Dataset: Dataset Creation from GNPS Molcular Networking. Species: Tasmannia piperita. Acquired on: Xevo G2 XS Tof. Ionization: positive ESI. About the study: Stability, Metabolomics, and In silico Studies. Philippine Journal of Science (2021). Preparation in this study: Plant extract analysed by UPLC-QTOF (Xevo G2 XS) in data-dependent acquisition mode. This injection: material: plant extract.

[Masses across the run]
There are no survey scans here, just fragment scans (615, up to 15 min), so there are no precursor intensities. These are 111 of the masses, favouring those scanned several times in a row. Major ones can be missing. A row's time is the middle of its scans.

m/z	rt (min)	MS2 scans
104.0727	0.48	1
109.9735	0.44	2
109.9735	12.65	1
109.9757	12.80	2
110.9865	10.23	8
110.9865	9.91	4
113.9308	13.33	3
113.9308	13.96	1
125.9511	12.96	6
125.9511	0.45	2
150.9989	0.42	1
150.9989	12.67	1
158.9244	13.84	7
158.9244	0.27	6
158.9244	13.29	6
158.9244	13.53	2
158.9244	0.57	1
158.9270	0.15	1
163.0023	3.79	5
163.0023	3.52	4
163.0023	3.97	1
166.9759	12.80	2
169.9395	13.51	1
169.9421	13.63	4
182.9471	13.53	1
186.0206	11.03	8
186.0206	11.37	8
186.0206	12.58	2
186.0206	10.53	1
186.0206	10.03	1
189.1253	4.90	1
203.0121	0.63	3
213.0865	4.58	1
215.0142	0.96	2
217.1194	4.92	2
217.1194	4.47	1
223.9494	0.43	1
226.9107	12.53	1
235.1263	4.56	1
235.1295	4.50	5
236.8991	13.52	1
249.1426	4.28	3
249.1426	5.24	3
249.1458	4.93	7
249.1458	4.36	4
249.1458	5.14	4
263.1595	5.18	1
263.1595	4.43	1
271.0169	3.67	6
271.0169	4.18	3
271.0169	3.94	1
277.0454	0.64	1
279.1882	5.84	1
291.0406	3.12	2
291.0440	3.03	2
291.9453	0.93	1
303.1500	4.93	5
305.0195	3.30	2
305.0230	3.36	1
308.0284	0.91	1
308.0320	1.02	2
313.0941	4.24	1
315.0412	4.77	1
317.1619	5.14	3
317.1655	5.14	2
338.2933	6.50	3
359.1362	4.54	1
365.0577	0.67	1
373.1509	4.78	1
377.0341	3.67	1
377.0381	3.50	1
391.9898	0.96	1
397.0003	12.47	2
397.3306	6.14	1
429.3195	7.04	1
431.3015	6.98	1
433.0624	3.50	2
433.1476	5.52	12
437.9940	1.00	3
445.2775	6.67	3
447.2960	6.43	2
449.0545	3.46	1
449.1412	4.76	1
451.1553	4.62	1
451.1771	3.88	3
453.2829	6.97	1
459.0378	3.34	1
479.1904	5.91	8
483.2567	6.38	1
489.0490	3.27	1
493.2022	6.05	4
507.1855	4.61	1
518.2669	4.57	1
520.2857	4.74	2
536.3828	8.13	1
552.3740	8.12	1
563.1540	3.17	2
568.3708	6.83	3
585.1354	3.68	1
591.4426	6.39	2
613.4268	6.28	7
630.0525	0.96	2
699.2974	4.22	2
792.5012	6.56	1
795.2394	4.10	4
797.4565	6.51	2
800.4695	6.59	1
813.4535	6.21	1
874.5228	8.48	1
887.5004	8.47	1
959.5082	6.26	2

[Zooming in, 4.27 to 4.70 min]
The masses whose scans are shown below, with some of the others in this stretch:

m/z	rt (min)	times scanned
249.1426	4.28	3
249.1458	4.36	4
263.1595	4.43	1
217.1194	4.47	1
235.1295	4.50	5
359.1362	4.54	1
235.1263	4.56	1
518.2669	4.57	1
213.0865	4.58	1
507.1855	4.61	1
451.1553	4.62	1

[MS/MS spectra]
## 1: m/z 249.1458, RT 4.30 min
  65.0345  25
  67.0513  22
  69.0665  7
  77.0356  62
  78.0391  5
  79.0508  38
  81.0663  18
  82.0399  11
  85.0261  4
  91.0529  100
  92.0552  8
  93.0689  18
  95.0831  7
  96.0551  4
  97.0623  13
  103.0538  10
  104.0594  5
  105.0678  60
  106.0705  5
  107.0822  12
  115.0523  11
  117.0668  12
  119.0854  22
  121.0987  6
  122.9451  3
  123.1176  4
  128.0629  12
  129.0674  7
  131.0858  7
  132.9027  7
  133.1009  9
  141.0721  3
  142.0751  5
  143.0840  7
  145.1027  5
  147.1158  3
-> Formula: undetermined. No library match.

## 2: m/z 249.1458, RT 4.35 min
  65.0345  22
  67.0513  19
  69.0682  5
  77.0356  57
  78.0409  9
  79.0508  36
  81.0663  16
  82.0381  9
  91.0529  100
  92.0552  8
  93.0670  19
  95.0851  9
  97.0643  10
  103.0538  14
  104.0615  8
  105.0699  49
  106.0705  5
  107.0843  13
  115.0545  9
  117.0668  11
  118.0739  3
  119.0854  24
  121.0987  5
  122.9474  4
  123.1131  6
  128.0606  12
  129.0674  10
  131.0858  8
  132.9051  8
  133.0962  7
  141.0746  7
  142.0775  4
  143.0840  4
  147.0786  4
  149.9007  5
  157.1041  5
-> Formula: undetermined. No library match.

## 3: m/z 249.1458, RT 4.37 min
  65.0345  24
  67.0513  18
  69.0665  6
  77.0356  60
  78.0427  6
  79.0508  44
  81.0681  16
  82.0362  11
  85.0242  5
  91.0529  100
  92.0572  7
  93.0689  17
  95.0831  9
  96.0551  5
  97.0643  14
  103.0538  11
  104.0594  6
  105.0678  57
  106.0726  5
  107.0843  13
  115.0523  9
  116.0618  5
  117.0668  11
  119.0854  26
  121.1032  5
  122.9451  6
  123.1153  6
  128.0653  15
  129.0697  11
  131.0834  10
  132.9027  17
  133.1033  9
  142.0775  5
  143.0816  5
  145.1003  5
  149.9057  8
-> Formula: undetermined. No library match.

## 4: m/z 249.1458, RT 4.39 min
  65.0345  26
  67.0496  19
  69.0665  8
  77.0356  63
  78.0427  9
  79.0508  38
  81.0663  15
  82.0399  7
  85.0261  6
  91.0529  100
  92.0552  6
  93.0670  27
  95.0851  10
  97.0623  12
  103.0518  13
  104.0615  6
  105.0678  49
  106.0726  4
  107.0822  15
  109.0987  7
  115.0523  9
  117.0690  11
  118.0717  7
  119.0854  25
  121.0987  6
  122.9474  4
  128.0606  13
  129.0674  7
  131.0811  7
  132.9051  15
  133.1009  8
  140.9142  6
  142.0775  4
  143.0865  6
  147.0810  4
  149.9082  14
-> Formula: undetermined. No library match.

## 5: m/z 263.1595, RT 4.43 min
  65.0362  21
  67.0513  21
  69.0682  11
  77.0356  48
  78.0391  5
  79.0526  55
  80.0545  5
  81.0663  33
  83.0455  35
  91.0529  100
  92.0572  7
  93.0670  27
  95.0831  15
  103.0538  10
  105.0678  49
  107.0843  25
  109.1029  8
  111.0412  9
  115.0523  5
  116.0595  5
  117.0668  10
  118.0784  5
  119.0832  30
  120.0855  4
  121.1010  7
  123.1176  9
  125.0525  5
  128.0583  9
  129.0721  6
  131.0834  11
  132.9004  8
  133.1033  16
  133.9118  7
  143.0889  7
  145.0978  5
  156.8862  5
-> Tentative composition C14H24NaO3+. This spectrum alone may not be enough to confirm it.
Peak formulas, by exact mass:
  123.1176 C9H15+ loss of C5H9NaO3
  121.1010 C9H13+ loss of C5H11NaO3
  111.0412 C4H8NaO2+ loss of C10H16O
  103.0538 C8H7+
  83.0455 C3H8NaO+ loss of C11H16O2

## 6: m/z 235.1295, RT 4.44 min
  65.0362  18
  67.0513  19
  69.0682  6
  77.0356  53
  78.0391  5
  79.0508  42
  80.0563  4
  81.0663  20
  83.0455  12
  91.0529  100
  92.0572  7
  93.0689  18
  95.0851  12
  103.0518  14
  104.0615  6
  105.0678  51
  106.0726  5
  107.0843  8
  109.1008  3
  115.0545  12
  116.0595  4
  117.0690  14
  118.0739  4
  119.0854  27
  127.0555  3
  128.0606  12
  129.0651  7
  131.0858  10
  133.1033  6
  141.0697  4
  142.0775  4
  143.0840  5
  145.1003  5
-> C12H20NaO3+; most likely C12H20O3 as [M+Na]+. No structure assigned.
Peak formulas, by exact mass:
  145.1003 C11H13+
  131.0858 C10H11+
  119.0854 C9H11+
  117.0690 C9H9+
  115.0545 C9H7+
  95.0851 C7H11+ loss of C5H9NaO3
  93.0689 C7H9+ loss of C5H11NaO3
  83.0455 C3H8NaO+ loss of C9H12O2

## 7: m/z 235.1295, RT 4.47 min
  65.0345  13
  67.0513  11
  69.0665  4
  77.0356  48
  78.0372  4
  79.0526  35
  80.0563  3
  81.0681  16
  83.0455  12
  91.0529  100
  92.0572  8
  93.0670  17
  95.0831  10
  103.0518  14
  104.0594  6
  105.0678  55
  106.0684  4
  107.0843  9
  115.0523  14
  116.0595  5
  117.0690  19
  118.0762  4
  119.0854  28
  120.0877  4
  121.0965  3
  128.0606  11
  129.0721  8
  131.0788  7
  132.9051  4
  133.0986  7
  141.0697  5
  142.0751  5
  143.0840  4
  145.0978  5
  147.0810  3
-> C12H20NaO3+; most likely C12H20O3 as [M+Na]+. No structure assigned.
Peak formulas, by exact mass:
  119.0854 C9H11+
  117.0690 C9H9+
  83.0455 C3H8NaO+ loss of C9H12O2

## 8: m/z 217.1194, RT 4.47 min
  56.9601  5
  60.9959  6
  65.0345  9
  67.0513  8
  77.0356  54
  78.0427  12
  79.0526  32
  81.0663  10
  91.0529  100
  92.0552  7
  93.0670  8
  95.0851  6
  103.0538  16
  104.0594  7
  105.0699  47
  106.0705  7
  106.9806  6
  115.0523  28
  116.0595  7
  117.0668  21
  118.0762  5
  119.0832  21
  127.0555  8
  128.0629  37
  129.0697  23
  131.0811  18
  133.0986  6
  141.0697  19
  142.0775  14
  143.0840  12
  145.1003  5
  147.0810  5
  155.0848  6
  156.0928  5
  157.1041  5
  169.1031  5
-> C12H18NaO2+; most likely C12H18O2 as [M+Na]+. No structure assigned.
Peak formulas, by exact mass:
  147.0810 C10H11O+
  145.1003 C11H13+
  129.0697 C10H9+
  105.0699 C8H9+ loss of C4H9NaO2
  103.0538 C8H7+
  95.0851 C7H11+ loss of C5H7NaO2

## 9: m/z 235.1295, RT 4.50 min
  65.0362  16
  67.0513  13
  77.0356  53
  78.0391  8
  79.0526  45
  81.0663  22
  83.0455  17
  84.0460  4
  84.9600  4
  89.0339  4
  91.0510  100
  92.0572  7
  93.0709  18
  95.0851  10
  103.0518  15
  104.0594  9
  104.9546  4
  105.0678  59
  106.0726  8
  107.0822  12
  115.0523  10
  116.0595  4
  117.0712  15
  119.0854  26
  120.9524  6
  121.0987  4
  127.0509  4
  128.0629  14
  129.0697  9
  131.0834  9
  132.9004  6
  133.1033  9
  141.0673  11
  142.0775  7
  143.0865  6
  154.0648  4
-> C12H20NaO3+; most likely C12H20O3 as [M+Na]+. No structure assigned.
Peak formulas, by exact mass:
  143.0865 C11H11+
  129.0697 C10H9+
  119.0854 C9H11+
  117.0712 C9H9+
  95.0851 C7H11+ loss of C5H9NaO3
  93.0709 C7H9+ loss of C5H11NaO3
  83.0455 C3H8NaO+ loss of C9H12O2

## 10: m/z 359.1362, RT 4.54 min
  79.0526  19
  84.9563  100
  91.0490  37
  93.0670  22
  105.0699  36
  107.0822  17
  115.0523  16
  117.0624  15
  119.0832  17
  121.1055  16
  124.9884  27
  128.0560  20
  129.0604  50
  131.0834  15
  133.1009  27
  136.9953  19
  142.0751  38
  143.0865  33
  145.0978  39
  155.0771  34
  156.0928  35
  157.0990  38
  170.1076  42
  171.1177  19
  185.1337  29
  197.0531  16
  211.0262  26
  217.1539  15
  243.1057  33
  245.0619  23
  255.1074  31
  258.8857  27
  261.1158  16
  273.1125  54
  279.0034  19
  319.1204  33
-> Formula: undetermined. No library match.

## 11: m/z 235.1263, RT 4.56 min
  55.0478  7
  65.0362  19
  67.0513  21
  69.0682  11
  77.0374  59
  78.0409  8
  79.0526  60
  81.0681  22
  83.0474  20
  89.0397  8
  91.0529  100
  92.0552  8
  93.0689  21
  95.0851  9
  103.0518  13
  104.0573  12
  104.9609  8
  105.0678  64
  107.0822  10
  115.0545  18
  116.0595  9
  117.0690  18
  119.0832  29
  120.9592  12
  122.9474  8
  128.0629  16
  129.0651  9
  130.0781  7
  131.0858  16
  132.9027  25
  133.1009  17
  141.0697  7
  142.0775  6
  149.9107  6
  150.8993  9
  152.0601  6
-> Formula: undetermined. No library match.

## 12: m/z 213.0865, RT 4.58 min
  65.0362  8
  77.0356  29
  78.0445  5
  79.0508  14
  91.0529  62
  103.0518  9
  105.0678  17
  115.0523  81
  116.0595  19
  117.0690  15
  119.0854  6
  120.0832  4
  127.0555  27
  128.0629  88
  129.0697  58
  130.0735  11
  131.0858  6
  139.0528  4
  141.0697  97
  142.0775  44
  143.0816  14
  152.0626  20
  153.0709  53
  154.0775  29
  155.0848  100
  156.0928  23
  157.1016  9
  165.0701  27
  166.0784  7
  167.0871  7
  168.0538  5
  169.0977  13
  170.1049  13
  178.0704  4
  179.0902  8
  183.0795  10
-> Neutral losses: CO2 to 169.0977. Formula: undetermined. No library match.

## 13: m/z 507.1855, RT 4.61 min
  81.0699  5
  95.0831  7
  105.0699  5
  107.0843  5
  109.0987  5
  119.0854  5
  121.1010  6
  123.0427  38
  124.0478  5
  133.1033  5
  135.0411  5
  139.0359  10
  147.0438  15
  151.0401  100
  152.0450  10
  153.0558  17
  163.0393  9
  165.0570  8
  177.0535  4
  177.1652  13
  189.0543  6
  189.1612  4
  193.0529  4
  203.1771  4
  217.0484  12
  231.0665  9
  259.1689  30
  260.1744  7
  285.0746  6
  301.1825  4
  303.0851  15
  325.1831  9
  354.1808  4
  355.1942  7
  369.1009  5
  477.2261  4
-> Tentative composition C25H31O11+.
Peak formulas, by exact mass:
  303.0851 C16H15O6+
  285.0746 C16H13O5+
  259.1689 C17H23O2+
  231.0665 C13H11O4+
  217.0484 C12H9O4+
  189.0543 C11H9O3+
  177.1652 C13H21+
  163.0393 C9H7O3+
  153.0558 C8H9O3+
  151.0401 C8H7O3+
  147.0438 C9H7O2+
  123.0427 C7H7O2+
  121.1010 C9H13+
  119.0854 C9H11+
  107.0843 C8H11+
  105.0699 C8H9+
  81.0699 C6H9+

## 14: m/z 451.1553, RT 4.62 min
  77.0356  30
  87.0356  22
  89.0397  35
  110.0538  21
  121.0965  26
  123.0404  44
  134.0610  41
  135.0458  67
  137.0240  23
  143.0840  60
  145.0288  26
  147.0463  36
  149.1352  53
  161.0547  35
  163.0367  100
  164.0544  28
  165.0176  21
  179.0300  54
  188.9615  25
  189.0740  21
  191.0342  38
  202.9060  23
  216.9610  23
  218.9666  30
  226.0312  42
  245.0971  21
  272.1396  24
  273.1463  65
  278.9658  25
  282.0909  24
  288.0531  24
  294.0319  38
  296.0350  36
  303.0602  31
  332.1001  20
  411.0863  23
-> Formula: undetermined. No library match.

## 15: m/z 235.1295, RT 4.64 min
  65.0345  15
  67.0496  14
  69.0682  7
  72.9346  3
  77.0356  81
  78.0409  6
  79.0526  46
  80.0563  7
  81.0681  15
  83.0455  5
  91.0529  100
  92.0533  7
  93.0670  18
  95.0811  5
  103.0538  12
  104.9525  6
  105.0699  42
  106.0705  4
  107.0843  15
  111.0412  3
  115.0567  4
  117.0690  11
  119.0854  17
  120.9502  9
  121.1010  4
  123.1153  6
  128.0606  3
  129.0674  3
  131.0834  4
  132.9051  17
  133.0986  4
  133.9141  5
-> C12H20NaO3+; most likely C12H20O3 as [M+Na]+. No structure assigned.
Peak formulas, by exact mass:
  119.0854 C9H11+
  117.0690 C9H9+
  105.0699 C8H9+
  103.0538 C8H7+
  83.0455 C3H8NaO+ loss of C9H12O2

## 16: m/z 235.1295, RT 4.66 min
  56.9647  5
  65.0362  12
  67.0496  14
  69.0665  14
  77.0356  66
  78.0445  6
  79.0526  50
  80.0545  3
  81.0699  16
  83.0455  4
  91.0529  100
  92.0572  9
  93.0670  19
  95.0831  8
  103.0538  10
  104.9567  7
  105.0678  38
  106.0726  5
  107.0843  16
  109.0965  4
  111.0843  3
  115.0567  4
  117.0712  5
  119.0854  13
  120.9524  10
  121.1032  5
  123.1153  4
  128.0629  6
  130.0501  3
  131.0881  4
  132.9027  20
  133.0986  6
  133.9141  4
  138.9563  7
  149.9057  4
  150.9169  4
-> C12H20NaO3+; most likely C12H20O3 as [M+Na]+. No structure assigned.
Peak formulas, by exact mass:
  119.0854 C9H11+
  117.0712 C9H9+
  103.0538 C8H7+
  81.0699 C6H9+ loss of C6H11NaO3

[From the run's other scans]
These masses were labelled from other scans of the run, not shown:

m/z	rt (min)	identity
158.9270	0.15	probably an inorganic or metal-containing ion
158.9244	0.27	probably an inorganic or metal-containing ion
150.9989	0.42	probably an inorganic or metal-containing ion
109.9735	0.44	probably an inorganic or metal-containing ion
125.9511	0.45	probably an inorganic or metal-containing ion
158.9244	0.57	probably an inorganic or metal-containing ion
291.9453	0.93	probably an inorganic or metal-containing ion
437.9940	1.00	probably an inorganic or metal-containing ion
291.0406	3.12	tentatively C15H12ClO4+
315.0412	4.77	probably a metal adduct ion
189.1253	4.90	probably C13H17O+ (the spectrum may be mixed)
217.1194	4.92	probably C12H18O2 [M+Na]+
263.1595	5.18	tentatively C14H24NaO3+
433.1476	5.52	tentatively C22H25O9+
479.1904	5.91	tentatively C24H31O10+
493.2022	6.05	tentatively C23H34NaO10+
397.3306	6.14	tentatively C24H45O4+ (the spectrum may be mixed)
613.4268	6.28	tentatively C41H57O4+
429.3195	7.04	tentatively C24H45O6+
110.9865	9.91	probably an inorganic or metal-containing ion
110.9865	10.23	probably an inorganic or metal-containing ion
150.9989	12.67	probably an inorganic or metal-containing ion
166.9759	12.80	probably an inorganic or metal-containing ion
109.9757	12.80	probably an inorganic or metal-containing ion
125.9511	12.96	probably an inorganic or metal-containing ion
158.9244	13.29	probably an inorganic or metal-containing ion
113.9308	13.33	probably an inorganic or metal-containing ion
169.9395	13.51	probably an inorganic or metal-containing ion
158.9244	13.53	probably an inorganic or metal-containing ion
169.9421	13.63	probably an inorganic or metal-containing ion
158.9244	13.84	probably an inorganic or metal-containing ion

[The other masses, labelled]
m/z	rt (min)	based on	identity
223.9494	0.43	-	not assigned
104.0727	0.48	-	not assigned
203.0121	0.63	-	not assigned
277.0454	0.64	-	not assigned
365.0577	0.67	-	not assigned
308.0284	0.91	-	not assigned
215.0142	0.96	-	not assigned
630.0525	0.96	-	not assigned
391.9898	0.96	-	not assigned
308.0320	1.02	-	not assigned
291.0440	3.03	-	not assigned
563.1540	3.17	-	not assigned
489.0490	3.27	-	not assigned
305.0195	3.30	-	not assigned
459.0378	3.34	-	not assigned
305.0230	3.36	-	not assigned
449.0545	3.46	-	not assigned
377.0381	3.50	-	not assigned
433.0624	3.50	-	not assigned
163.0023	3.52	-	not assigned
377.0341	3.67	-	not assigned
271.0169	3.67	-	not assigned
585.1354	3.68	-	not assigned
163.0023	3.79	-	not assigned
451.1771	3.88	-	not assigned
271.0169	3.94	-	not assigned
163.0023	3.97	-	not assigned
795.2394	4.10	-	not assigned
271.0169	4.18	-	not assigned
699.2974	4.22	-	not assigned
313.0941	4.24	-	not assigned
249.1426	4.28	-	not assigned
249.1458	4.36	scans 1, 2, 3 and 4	not assigned
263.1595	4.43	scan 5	tentatively C14H24NaO3+
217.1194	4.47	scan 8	probably C12H18O2 [M+Na]+
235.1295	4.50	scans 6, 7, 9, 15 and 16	probably C12H20O3 [M+Na]+
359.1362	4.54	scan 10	not assigned
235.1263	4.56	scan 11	not assigned
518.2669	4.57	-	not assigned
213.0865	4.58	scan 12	not assigned
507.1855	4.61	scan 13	tentatively C25H31O11+
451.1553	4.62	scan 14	not assigned
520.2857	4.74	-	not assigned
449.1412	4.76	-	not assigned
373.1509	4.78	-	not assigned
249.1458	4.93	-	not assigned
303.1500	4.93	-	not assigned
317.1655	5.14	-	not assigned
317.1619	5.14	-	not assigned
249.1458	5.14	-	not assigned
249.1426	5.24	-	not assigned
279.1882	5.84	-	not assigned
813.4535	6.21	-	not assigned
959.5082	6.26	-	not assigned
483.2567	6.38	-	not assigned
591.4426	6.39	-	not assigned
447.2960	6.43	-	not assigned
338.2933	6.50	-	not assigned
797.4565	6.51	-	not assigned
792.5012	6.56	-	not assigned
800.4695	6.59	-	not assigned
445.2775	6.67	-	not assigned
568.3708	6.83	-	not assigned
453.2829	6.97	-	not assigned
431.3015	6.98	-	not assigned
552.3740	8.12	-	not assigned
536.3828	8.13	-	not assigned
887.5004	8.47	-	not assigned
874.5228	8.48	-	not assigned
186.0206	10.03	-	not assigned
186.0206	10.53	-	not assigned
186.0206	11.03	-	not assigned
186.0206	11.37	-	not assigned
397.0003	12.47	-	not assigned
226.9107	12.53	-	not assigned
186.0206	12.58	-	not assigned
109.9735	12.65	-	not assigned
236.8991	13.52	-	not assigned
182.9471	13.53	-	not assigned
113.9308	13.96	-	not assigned